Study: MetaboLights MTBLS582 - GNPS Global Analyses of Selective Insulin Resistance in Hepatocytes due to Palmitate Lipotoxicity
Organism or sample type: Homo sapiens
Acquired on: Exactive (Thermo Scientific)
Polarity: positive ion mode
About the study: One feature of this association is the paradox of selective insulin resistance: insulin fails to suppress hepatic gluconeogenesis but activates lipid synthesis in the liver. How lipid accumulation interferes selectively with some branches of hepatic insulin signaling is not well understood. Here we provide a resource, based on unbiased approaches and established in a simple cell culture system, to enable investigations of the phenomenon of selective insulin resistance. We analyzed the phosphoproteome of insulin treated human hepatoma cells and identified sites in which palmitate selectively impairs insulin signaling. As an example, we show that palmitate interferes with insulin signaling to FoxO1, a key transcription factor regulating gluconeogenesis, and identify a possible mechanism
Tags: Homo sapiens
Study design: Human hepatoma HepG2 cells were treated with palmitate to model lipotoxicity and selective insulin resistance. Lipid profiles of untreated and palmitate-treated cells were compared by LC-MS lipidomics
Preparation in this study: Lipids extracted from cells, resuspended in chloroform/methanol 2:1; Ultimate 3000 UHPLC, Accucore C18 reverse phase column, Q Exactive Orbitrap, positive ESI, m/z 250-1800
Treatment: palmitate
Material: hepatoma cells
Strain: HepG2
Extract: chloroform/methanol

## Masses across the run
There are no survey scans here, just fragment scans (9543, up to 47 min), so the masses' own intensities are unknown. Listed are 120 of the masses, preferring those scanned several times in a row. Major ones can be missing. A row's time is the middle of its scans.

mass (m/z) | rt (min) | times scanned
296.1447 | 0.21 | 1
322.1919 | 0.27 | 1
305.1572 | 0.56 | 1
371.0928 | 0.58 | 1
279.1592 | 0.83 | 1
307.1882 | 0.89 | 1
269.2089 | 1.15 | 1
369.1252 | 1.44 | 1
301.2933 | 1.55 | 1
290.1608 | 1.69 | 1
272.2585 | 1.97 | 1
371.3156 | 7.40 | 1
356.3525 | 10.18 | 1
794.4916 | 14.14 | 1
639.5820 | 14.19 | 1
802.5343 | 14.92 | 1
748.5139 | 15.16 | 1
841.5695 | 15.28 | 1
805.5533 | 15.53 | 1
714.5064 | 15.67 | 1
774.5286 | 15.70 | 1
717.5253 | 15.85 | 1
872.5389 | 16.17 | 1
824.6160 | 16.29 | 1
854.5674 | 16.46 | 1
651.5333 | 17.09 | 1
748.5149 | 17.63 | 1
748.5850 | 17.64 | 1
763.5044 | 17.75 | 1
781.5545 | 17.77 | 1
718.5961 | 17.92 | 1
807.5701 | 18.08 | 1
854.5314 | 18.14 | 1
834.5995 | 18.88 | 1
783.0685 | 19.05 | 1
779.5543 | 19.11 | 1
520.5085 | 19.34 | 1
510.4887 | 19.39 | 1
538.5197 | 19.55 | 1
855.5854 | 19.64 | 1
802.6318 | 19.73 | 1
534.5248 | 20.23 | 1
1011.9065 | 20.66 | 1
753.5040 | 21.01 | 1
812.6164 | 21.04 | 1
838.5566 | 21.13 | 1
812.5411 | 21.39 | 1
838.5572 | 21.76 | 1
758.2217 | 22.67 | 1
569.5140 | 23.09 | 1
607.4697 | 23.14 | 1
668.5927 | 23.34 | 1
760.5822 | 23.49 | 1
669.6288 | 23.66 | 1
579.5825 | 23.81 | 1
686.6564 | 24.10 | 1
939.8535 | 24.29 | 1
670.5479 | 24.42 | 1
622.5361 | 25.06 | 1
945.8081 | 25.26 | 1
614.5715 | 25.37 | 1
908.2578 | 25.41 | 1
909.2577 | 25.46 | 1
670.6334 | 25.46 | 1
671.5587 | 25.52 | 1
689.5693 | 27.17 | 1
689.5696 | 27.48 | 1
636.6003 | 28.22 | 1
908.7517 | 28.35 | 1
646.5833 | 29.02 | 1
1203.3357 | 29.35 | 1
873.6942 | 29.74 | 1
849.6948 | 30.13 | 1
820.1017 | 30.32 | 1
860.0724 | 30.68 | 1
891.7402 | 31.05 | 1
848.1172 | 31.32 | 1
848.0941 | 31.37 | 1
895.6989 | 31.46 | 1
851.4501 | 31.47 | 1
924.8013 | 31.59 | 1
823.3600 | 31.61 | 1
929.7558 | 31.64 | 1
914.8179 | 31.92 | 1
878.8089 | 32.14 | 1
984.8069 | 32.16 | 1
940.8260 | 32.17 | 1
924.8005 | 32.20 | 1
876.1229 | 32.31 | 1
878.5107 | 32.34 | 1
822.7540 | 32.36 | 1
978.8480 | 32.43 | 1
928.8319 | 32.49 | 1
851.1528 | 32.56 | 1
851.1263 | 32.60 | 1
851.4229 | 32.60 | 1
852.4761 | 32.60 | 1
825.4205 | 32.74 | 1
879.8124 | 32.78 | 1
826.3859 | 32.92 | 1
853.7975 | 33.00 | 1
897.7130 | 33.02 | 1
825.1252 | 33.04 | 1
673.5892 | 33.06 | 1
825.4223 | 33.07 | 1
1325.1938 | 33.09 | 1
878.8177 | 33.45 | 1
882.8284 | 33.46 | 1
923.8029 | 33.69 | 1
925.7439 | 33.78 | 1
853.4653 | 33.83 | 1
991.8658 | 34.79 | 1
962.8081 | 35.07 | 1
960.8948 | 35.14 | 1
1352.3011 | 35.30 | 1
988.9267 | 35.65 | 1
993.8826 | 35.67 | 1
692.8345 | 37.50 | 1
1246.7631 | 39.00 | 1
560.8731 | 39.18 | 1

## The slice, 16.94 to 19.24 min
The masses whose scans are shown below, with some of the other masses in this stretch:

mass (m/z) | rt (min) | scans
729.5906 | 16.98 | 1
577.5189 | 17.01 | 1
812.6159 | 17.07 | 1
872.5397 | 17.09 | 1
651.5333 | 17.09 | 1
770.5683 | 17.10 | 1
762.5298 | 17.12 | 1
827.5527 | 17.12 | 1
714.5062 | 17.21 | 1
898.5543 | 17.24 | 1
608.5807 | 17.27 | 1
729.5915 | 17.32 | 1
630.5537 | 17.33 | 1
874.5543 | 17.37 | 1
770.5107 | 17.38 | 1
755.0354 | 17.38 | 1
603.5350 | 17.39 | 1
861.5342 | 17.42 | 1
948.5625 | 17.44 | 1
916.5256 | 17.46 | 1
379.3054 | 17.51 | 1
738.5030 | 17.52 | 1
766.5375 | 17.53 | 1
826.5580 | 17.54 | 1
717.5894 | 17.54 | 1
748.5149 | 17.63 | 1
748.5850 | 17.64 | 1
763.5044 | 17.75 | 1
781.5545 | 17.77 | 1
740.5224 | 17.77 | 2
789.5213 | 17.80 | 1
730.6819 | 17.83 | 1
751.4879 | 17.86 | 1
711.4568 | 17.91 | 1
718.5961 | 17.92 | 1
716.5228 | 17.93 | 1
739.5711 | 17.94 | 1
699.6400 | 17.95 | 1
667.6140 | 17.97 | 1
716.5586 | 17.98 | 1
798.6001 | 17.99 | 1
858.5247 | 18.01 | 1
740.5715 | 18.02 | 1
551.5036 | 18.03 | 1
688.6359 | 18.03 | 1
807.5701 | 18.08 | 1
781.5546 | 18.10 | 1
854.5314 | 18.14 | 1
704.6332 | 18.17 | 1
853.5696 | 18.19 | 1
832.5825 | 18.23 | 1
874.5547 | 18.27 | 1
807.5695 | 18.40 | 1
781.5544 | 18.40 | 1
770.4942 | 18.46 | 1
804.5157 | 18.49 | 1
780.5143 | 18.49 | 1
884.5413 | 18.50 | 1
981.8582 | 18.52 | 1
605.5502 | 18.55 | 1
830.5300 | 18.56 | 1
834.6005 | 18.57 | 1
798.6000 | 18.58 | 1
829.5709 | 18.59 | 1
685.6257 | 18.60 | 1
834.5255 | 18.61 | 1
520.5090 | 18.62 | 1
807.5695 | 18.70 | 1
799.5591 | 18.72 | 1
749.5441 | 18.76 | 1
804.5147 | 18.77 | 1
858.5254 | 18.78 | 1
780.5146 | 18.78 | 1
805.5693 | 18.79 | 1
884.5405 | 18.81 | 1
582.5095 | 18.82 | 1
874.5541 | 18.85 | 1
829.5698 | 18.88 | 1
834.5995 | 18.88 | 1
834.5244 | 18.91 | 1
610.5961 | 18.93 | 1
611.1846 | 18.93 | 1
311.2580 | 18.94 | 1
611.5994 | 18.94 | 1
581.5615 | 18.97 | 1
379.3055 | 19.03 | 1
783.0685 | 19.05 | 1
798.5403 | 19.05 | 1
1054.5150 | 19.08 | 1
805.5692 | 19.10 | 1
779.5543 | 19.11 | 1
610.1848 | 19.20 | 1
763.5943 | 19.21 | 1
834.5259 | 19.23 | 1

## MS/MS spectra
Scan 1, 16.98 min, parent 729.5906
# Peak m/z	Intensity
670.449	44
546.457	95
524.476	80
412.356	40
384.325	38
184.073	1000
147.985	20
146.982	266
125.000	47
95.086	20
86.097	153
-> [M+H]+ of SM 36:2;O2, C41H81N2O6P. Estimated probability 0.96.
Assigned peaks: m/z 184.073 C5H15NO4P+ | m/z 125.000 C2H6O4P+ | m/z 86.097 C5H12N+

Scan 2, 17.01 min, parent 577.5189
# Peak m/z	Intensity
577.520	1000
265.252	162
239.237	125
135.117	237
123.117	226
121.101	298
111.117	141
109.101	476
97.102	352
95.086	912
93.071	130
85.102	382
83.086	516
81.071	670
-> Ion C37H69O4+, likely [M+H-H2O]+ of C37H70O5; structure open. Estimated probability 0.98. Likely class: Glycerolipids.
Assigned peaks: m/z 577.520 C37H69O4+ precursor | m/z 239.237 C16H31O+ | m/z 135.117 C10H15+ | m/z 123.117 C9H15+ | m/z 121.101 C9H13+ | m/z 111.117 C8H15+ | m/z 109.101 C8H13+ | m/z 97.102 C7H13+ | m/z 95.086 C7H11+ | m/z 93.071 C7H9+ | m/z 85.102 C6H13+ | m/z 83.086 C6H11+ | m/z 81.071 C6H9+

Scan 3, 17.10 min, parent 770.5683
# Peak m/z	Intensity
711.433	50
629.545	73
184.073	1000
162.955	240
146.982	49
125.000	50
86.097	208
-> Ion formula probably C43H81NO8P+. Estimated probability 0.81.
Assigned peaks: m/z 184.073 C5H15NO4P+ | m/z 125.000 C2H6O4P+ | m/z 86.097 C5H12N+

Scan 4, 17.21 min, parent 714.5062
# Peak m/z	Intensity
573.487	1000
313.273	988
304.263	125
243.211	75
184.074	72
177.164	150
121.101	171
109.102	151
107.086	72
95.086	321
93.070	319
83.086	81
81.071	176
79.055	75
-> The ion is C39H73NO8P+.

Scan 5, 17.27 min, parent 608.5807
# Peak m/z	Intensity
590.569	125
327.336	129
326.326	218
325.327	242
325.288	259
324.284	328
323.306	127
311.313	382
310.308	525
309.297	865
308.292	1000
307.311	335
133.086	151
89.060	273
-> Ion formula probably C38H75N2O3+. What was isolated is the M+1 isotope of that ion.

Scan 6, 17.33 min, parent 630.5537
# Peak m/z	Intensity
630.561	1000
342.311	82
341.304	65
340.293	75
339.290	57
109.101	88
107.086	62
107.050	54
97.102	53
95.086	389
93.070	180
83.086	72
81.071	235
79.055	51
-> Ion formula probably C41H73O4+.

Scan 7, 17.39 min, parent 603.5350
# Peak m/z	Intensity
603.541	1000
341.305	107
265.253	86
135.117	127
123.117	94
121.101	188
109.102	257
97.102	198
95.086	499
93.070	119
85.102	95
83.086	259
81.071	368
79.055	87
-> Ion C39H71O4+, likely [M+H-H2O]+ of C39H72O5; structure open. Estimated probability 0.95. Likely class: Glycerolipids.
Assigned peaks: m/z 603.541 C39H71O4+ precursor | m/z 341.305 C21H41O3+ | m/z 265.253 C18H33O+ | m/z 135.117 C10H15+ | m/z 123.117 C9H15+ | m/z 121.101 C9H13+ | m/z 109.102 C8H13+ | m/z 97.102 C7H13+ | m/z 95.086 C7H11+ | m/z 93.070 C7H9+ | m/z 85.102 C6H13+ | m/z 83.086 C6H11+ | m/z 81.071 C6H9+ | m/z 79.055 C6H7+

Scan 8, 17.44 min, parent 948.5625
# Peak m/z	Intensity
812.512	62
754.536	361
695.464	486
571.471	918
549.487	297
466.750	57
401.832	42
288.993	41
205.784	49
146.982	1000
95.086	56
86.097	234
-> Fragments with one fitting formula: 95.086 C7H11+, 86.097 C5H12N+. Often a marker: 86.097 (leucine or isoleucine immonium); isomers are possible.

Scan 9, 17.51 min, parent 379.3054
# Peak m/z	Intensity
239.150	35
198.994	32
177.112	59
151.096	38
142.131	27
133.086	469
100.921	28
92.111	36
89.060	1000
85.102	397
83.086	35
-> [M+H]+ of C20H42O6; a weak lead is 2-[2-[2-[2-(2-decoxyethoxy)ethoxy]ethoxy]ethoxy]ethanol, CCCCCCCCCCOCCOCCOCCOCCOCCO or something close to it. Estimated probability 0.51. Likely class: Organooxygen compounds.
Assigned peaks: m/z 177.112 C8H17O4+ | m/z 133.086 C6H13O3+ | m/z 89.060 C4H9O2+ | m/z 85.102 C6H13+
Candidates for C20H42O6 [M+H]+, with the chance of each: 0.37 2-[2-[2-[2-(2-decoxyethoxy)ethoxy]ethoxy]ethoxy]ethanol, CCCCCCCCCCOCCOCCOCCOCCOCCO | 0.06 CCCCCCC(C)CCOCCOCCOCCOCCOCCO | 0.57 not listed

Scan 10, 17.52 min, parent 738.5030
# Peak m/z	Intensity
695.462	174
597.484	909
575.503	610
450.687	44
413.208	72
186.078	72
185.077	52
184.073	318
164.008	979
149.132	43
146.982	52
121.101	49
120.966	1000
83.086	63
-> The ion is C39H74NNaO8P+.

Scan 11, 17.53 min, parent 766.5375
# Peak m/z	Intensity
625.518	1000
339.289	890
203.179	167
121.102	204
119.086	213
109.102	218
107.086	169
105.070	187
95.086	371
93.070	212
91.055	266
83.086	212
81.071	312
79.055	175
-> The ion is C43H77NO8P+. Estimated probability 1.00. Likely class: Glycerophospholipids.
Assigned peaks: m/z 121.102 C9H13+ | m/z 119.086 C9H11+ | m/z 109.102 C8H13+ | m/z 107.086 C8H11+ | m/z 105.070 C8H9+ | m/z 95.086 C7H11+ | m/z 93.070 C7H9+ | m/z 91.055 C7H7+ | m/z 83.086 C6H11+ | m/z 81.071 C6H9+ | m/z 79.055 C6H7+

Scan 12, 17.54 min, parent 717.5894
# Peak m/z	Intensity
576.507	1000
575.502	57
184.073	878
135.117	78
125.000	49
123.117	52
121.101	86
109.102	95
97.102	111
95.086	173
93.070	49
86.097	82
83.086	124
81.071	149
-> Lipid: SM 35:1;O2 (C40H81N2O6P, [M+H]+).
Assigned peaks: m/z 184.073 C5H15NO4P+ | m/z 135.117 C10H15+ | m/z 125.000 C2H6O4P+ | m/z 123.117 C9H15+ | m/z 121.101 C9H13+ | m/z 109.102 C8H13+ | m/z 97.102 C7H13+ | m/z 95.086 C7H11+ | m/z 93.070 C7H9+ | m/z 86.097 C5H12N+ | m/z 83.086 C6H11+ | m/z 81.071 C6H9+

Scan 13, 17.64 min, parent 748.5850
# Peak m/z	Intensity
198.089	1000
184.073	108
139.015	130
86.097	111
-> The ion is C41H83NO8P+. Estimated probability 0.98. Likely class: Glycerophospholipids.
Assigned peaks: m/z 198.089 C6H17NO4P+ | m/z 184.073 C5H15NO4P+ | m/z 139.015 C3H8O4P+ | m/z 86.097 C5H12N+

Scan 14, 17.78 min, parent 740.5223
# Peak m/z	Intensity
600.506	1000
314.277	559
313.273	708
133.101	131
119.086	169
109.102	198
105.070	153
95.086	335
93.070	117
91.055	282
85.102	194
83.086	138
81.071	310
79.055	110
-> The ion is C41H75NO8P+. Estimated probability 0.99. Likely class: Glycerophospholipids.
Assigned peaks: m/z 133.101 C10H13+ | m/z 119.086 C9H11+ | m/z 109.102 C8H13+ | m/z 105.070 C8H9+ | m/z 95.086 C7H11+ | m/z 93.070 C7H9+ | m/z 91.055 C7H7+ | m/z 85.102 C6H13+ | m/z 83.086 C6H11+ | m/z 81.071 C6H9+ | m/z 79.055 C6H7+

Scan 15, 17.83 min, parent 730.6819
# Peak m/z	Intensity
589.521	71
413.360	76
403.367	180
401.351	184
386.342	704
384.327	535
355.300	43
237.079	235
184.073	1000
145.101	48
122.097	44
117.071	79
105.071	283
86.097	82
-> Fragments with one fitting formula: 117.071 C9H9+, 105.071 C8H9+, 86.097 C5H12N+.

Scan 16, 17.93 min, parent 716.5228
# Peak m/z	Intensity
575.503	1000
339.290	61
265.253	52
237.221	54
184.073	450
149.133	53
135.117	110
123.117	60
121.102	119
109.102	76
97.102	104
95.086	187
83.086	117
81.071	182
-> The ion is C39H75NO8P+. Estimated probability 1.00. Likely class: Glycerophospholipids.
Assigned peaks: m/z 339.290 C21H39O3+ | m/z 184.073 C5H15NO4P+ | m/z 149.133 C11H17+ | m/z 135.117 C10H15+ | m/z 123.117 C9H15+ | m/z 121.102 C9H13+ | m/z 109.102 C8H13+ | m/z 97.102 C7H13+ | m/z 95.086 C7H11+ | m/z 83.086 C6H11+ | m/z 81.071 C6H9+

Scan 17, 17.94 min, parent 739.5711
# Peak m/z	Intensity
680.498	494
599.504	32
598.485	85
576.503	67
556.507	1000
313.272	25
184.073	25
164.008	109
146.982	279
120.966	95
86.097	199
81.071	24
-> The ion is C40H81N2NaO6P+.

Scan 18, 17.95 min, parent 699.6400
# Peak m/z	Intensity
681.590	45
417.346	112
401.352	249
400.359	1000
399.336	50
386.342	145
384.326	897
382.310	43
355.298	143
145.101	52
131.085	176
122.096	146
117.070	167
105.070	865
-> Fragments with one fitting formula: 145.101 C11H13+, 122.096 C8H12N+, 117.070 C9H9+, 105.070 C8H9+.

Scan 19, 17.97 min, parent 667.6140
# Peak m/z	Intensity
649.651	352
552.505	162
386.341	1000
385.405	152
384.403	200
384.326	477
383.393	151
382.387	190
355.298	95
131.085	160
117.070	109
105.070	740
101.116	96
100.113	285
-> Fragments with one fitting formula: 117.070 C9H9+, 105.070 C8H9+, 100.113 C6H14N+.

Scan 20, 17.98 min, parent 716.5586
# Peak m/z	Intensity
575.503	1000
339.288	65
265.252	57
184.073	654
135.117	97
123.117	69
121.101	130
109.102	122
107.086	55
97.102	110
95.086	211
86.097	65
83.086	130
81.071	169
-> ether phosphatidylcholine; PC O-32:2; C40H78NO7P; [M+H]+. Only the total of carbons and double bonds is known.
Assigned peaks: m/z 184.073 C5H15NO4P+ | m/z 135.117 C10H15+ | m/z 123.117 C9H15+ | m/z 121.101 C9H13+ | m/z 109.102 C8H13+ | m/z 107.086 C8H11+ | m/z 97.102 C7H13+ | m/z 95.086 C7H11+ | m/z 86.097 C5H12N+ | m/z 83.086 C6H11+ | m/z 81.071 C6H9+

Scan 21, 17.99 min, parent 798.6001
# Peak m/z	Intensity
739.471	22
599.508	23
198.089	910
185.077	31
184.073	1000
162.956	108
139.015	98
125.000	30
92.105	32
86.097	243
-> The ion is C45H85NO8P+. Estimated probability 0.99. Likely class: Glycerophospholipids.
Assigned peaks: m/z 198.089 C6H17NO4P+ | m/z 184.073 C5H15NO4P+ | m/z 139.015 C3H8O4P+ | m/z 86.097 C5H12N+

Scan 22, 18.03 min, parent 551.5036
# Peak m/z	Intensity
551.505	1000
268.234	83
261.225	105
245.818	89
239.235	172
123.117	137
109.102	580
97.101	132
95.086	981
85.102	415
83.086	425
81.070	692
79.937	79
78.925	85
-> Ion formula probably C35H67O4+. Estimated probability 0.70.
Assigned peaks: m/z 551.505 C35H67O4+ precursor | m/z 123.117 C9H15+ | m/z 109.102 C8H13+ | m/z 97.101 C7H13+ | m/z 95.086 C7H11+ | m/z 85.102 C6H13+ | m/z 83.086 C6H11+ | m/z 81.070 C6H9+

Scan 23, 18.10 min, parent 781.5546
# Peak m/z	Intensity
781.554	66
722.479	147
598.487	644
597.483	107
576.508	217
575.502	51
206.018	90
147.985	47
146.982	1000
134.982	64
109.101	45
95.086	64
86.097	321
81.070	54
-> Tentatively the lipid PC 34:2 (C42H80NO8P, [M+Na]+). What was isolated is the M+1 isotope of that ion. Estimated probability 0.53.

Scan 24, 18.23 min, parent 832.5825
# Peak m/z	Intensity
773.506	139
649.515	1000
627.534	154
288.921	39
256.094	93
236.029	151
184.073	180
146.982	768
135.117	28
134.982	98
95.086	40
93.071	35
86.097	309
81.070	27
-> Ion C46H84NNaO8P+, likely [M+Na]+ of C46H84NO8P; structure open. Estimated probability 0.94. Likely class: Glycerophospholipids.
Assigned peaks: m/z 627.534 C39H72NaO4+ | m/z 146.982 C2H5NaO4P+ | m/z 134.982 CH5NaO4P+ | m/z 95.086 C7H11+ | m/z 86.097 C5H12N+

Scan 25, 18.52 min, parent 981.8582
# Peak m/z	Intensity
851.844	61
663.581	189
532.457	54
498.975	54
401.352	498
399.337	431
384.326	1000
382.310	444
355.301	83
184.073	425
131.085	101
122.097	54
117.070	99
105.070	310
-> Fragments with one fitting formula: 122.097 C8H12N+, 117.070 C9H9+, 105.070 C8H9+.

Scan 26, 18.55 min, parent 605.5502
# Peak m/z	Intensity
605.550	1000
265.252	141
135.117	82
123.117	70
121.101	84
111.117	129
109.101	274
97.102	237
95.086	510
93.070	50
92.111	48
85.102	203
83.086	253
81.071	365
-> Ion C39H73O4+, likely [M+H-H2O]+ of C39H74O5; structure open. Estimated probability 0.92. Likely class: Glycerolipids.
Assigned peaks: m/z 605.550 C39H73O4+ precursor | m/z 135.117 C10H15+ | m/z 123.117 C9H15+ | m/z 121.101 C9H13+ | m/z 111.117 C8H15+ | m/z 109.101 C8H13+ | m/z 97.102 C7H13+ | m/z 95.086 C7H11+ | m/z 93.070 C7H9+ | m/z 85.102 C6H13+ | m/z 83.086 C6H11+ | m/z 81.071 C6H9+

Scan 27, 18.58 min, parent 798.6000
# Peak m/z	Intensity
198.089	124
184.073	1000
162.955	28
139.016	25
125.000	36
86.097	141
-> The ion is C45H85NO8P+. Estimated probability 0.99. Likely class: Glycerophospholipids.
Assigned peaks: m/z 198.089 C10H14O4+• | m/z 184.073 C5H15NO4P+ | m/z 86.097 C5H12N+

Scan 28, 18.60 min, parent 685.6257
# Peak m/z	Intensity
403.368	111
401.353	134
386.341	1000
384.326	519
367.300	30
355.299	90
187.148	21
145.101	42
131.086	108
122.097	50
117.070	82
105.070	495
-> Ion formula probably C44H81N2O3+.

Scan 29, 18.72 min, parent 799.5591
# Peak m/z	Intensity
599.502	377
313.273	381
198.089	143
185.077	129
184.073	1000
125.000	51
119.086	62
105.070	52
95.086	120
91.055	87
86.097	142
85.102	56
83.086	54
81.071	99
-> Fragments with one fitting formula: 119.086 C9H11+, 105.070 C8H9+, 95.086 C7H11+, 91.055 C7H7+, 86.097 C5H12N+, 85.102 C6H13+, 83.086 C6H11+, 81.071 C6H9+.

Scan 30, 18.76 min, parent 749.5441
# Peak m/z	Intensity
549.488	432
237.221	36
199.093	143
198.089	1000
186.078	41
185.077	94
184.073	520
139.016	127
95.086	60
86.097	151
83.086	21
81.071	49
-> Fragments with one fitting formula: 95.086 C7H11+, 86.097 C5H12N+.

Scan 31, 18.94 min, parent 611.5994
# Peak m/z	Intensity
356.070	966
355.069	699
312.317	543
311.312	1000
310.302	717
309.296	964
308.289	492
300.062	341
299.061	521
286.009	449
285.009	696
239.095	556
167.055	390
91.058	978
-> Ion formula probably C38H77N2O3+. What was isolated is the M+2 isotope of that ion.

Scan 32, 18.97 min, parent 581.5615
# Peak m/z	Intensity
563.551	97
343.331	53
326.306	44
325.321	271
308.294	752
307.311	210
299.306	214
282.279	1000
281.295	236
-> Ion C36H73N2O3+, likely [M+H]+ of C36H72N2O3; structure open.

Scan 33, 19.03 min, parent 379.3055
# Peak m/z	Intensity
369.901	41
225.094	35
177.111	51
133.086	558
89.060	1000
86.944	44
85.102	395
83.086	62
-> [M+H]+ of C20H42O6; a weak lead is 2-[2-[2-[2-(2-decoxyethoxy)ethoxy]ethoxy]ethoxy]ethanol, CCCCCCCCCCOCCOCCOCCOCCOCCO or something close to it. Estimated probability 0.51. Likely class: Organooxygen compounds.
Assigned peaks: m/z 133.086 C6H13O3+ | m/z 89.060 C4H9O2+ | m/z 85.102 C6H13+ | m/z 83.086 C6H11+
Candidates for C20H42O6 [M+H]+, with the chance of each: 0.37 2-[2-[2-[2-(2-decoxyethoxy)ethoxy]ethoxy]ethoxy]ethanol, CCCCCCCCCCOCCOCCOCCOCCOCCO | 0.06 CCCCCCC(C)CCOCCOCCOCCOCCOCCO | 0.57 not listed

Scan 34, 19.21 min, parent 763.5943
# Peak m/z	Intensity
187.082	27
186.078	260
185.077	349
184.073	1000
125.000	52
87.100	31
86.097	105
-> Ion formula probably C41H84N2O8P+. Estimated probability 0.68.
Assigned peaks: m/z 184.073 C5H15NO4P+ | m/z 125.000 C2H6O4P+ | m/z 86.097 C5H12N+

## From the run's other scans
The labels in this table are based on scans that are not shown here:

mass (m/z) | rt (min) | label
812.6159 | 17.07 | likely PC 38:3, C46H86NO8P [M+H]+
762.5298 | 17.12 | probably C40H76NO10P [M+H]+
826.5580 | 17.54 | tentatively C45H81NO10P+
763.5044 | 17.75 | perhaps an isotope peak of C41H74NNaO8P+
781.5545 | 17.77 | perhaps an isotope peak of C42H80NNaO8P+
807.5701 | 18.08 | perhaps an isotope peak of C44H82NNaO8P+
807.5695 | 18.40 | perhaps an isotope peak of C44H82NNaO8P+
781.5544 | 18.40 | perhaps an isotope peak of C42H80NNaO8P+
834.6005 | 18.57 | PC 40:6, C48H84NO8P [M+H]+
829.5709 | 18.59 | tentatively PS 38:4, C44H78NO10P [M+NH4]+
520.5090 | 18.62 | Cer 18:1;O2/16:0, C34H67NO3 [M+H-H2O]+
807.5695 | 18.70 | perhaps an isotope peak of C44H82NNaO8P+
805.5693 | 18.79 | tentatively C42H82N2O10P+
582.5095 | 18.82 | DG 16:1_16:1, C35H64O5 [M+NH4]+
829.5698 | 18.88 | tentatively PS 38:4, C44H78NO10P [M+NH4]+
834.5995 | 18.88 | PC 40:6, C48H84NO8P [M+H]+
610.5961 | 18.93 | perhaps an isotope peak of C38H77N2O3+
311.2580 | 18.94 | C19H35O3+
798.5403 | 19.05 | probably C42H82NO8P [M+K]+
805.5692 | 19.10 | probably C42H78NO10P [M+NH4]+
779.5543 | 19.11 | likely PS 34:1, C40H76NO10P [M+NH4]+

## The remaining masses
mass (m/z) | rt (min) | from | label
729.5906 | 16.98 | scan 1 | SM 36:2;O2, C41H81N2O6P [M+H]+
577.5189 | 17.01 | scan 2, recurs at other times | probably C37H70O5 [M+H-H2O]+ (perhaps background, or a peak's tail)
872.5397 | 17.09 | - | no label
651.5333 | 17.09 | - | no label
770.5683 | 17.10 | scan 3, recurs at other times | tentatively C43H81NO8P+ (perhaps background, or a peak's tail)
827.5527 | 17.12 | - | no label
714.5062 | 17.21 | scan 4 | probably C39H73NO8P+
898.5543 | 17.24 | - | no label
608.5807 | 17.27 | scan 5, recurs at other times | perhaps an isotope peak of C38H75N2O3+ (perhaps background, or a peak's tail)
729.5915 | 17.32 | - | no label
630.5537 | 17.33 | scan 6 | perhaps an isotope peak of C41H73O4+
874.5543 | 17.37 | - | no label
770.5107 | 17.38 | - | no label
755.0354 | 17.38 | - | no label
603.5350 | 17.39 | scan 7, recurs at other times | probably C39H72O5 [M+H-H2O]+ (perhaps background, or a peak's tail)
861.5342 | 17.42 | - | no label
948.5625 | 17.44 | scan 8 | no label
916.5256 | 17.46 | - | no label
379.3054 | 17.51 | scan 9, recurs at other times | tentatively 2-[2-[2-[2-(2-decoxyethoxy)ethoxy]ethoxy]ethoxy]ethanol or an isomer, C20H42O6 [M+H]+, usually a lab contaminant (perhaps background, or a peak's tail)
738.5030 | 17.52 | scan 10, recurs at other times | probably C39H74NNaO8P+ (perhaps background, or a peak's tail)
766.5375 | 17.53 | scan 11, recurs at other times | C43H77NO8P+ (perhaps background, or a peak's tail)
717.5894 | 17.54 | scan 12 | SM 35:1;O2, C40H81N2O6P [M+H]+
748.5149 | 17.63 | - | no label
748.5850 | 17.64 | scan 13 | C41H83NO8P+
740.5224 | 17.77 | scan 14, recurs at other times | C41H75NO8P+ (perhaps background, or a peak's tail)
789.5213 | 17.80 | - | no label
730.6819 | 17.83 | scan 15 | no label
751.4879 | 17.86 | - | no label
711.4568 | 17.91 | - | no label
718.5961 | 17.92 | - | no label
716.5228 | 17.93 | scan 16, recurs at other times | C39H75NO8P+ (perhaps background, or a peak's tail)
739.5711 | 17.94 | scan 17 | probably C40H81N2NaO6P+
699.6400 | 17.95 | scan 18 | no label
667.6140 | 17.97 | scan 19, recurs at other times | no label (perhaps background, or a peak's tail)
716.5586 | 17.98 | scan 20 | PC O-32:2, C40H78NO7P [M+H]+
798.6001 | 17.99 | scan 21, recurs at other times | C45H85NO8P+ (perhaps background, or a peak's tail)
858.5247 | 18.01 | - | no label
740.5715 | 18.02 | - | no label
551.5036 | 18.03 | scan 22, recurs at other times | tentatively C35H67O4+ (perhaps background, or a peak's tail)
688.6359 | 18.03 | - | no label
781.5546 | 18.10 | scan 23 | perhaps an isotope peak of C42H80NNaO8P+
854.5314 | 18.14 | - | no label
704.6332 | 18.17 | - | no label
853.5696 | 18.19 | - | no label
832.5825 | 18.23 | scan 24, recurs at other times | probably C46H84NO8P [M+Na]+ (perhaps background, or a peak's tail)
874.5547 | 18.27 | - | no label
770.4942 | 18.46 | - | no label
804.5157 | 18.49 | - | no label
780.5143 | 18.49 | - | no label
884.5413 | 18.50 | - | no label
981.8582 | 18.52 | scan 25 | no label
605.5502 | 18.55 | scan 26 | probably C39H74O5 [M+H-H2O]+
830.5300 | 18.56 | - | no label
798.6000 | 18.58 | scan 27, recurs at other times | C45H85NO8P+ (perhaps background, or a peak's tail)
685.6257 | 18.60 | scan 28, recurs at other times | tentatively C44H81N2O3+ (perhaps background, or a peak's tail)
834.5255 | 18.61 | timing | probably [M+Na]+ of the molecule that gives 829.5709 (tentatively PS 38:4)
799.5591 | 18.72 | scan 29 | no label
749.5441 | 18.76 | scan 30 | no label
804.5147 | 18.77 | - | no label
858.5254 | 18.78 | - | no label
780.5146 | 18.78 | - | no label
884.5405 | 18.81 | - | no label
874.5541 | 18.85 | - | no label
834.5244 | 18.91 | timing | probably [M+Na]+ of the molecule that gives 829.5698 (tentatively PS 38:4)
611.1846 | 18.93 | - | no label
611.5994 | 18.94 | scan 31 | perhaps an isotope peak of C38H77N2O3+
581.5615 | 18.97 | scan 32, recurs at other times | probably C36H72N2O3 [M+H]+ (perhaps background, or a peak's tail)
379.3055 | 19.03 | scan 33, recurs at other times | tentatively 2-[2-[2-[2-(2-decoxyethoxy)ethoxy]ethoxy]ethoxy]ethanol or an isomer, C20H42O6 [M+H]+, usually a lab contaminant (perhaps background, or a peak's tail)
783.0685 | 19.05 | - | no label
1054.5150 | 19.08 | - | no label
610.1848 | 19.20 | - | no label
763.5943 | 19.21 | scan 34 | tentatively C41H84N2O8P+
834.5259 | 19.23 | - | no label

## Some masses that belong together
- At 18.59 min, 2 masses probably come from one molecule, tentatively PS 38:4 (C44H78NO10P): 829.5709 [M+NH4]+ and 834.5255 [M+Na]+.
- At 18.88 min, 2 masses probably come from one molecule, tentatively PS 38:4 (C44H78NO10P): 829.5698 [M+NH4]+ and 834.5244 [M+Na]+.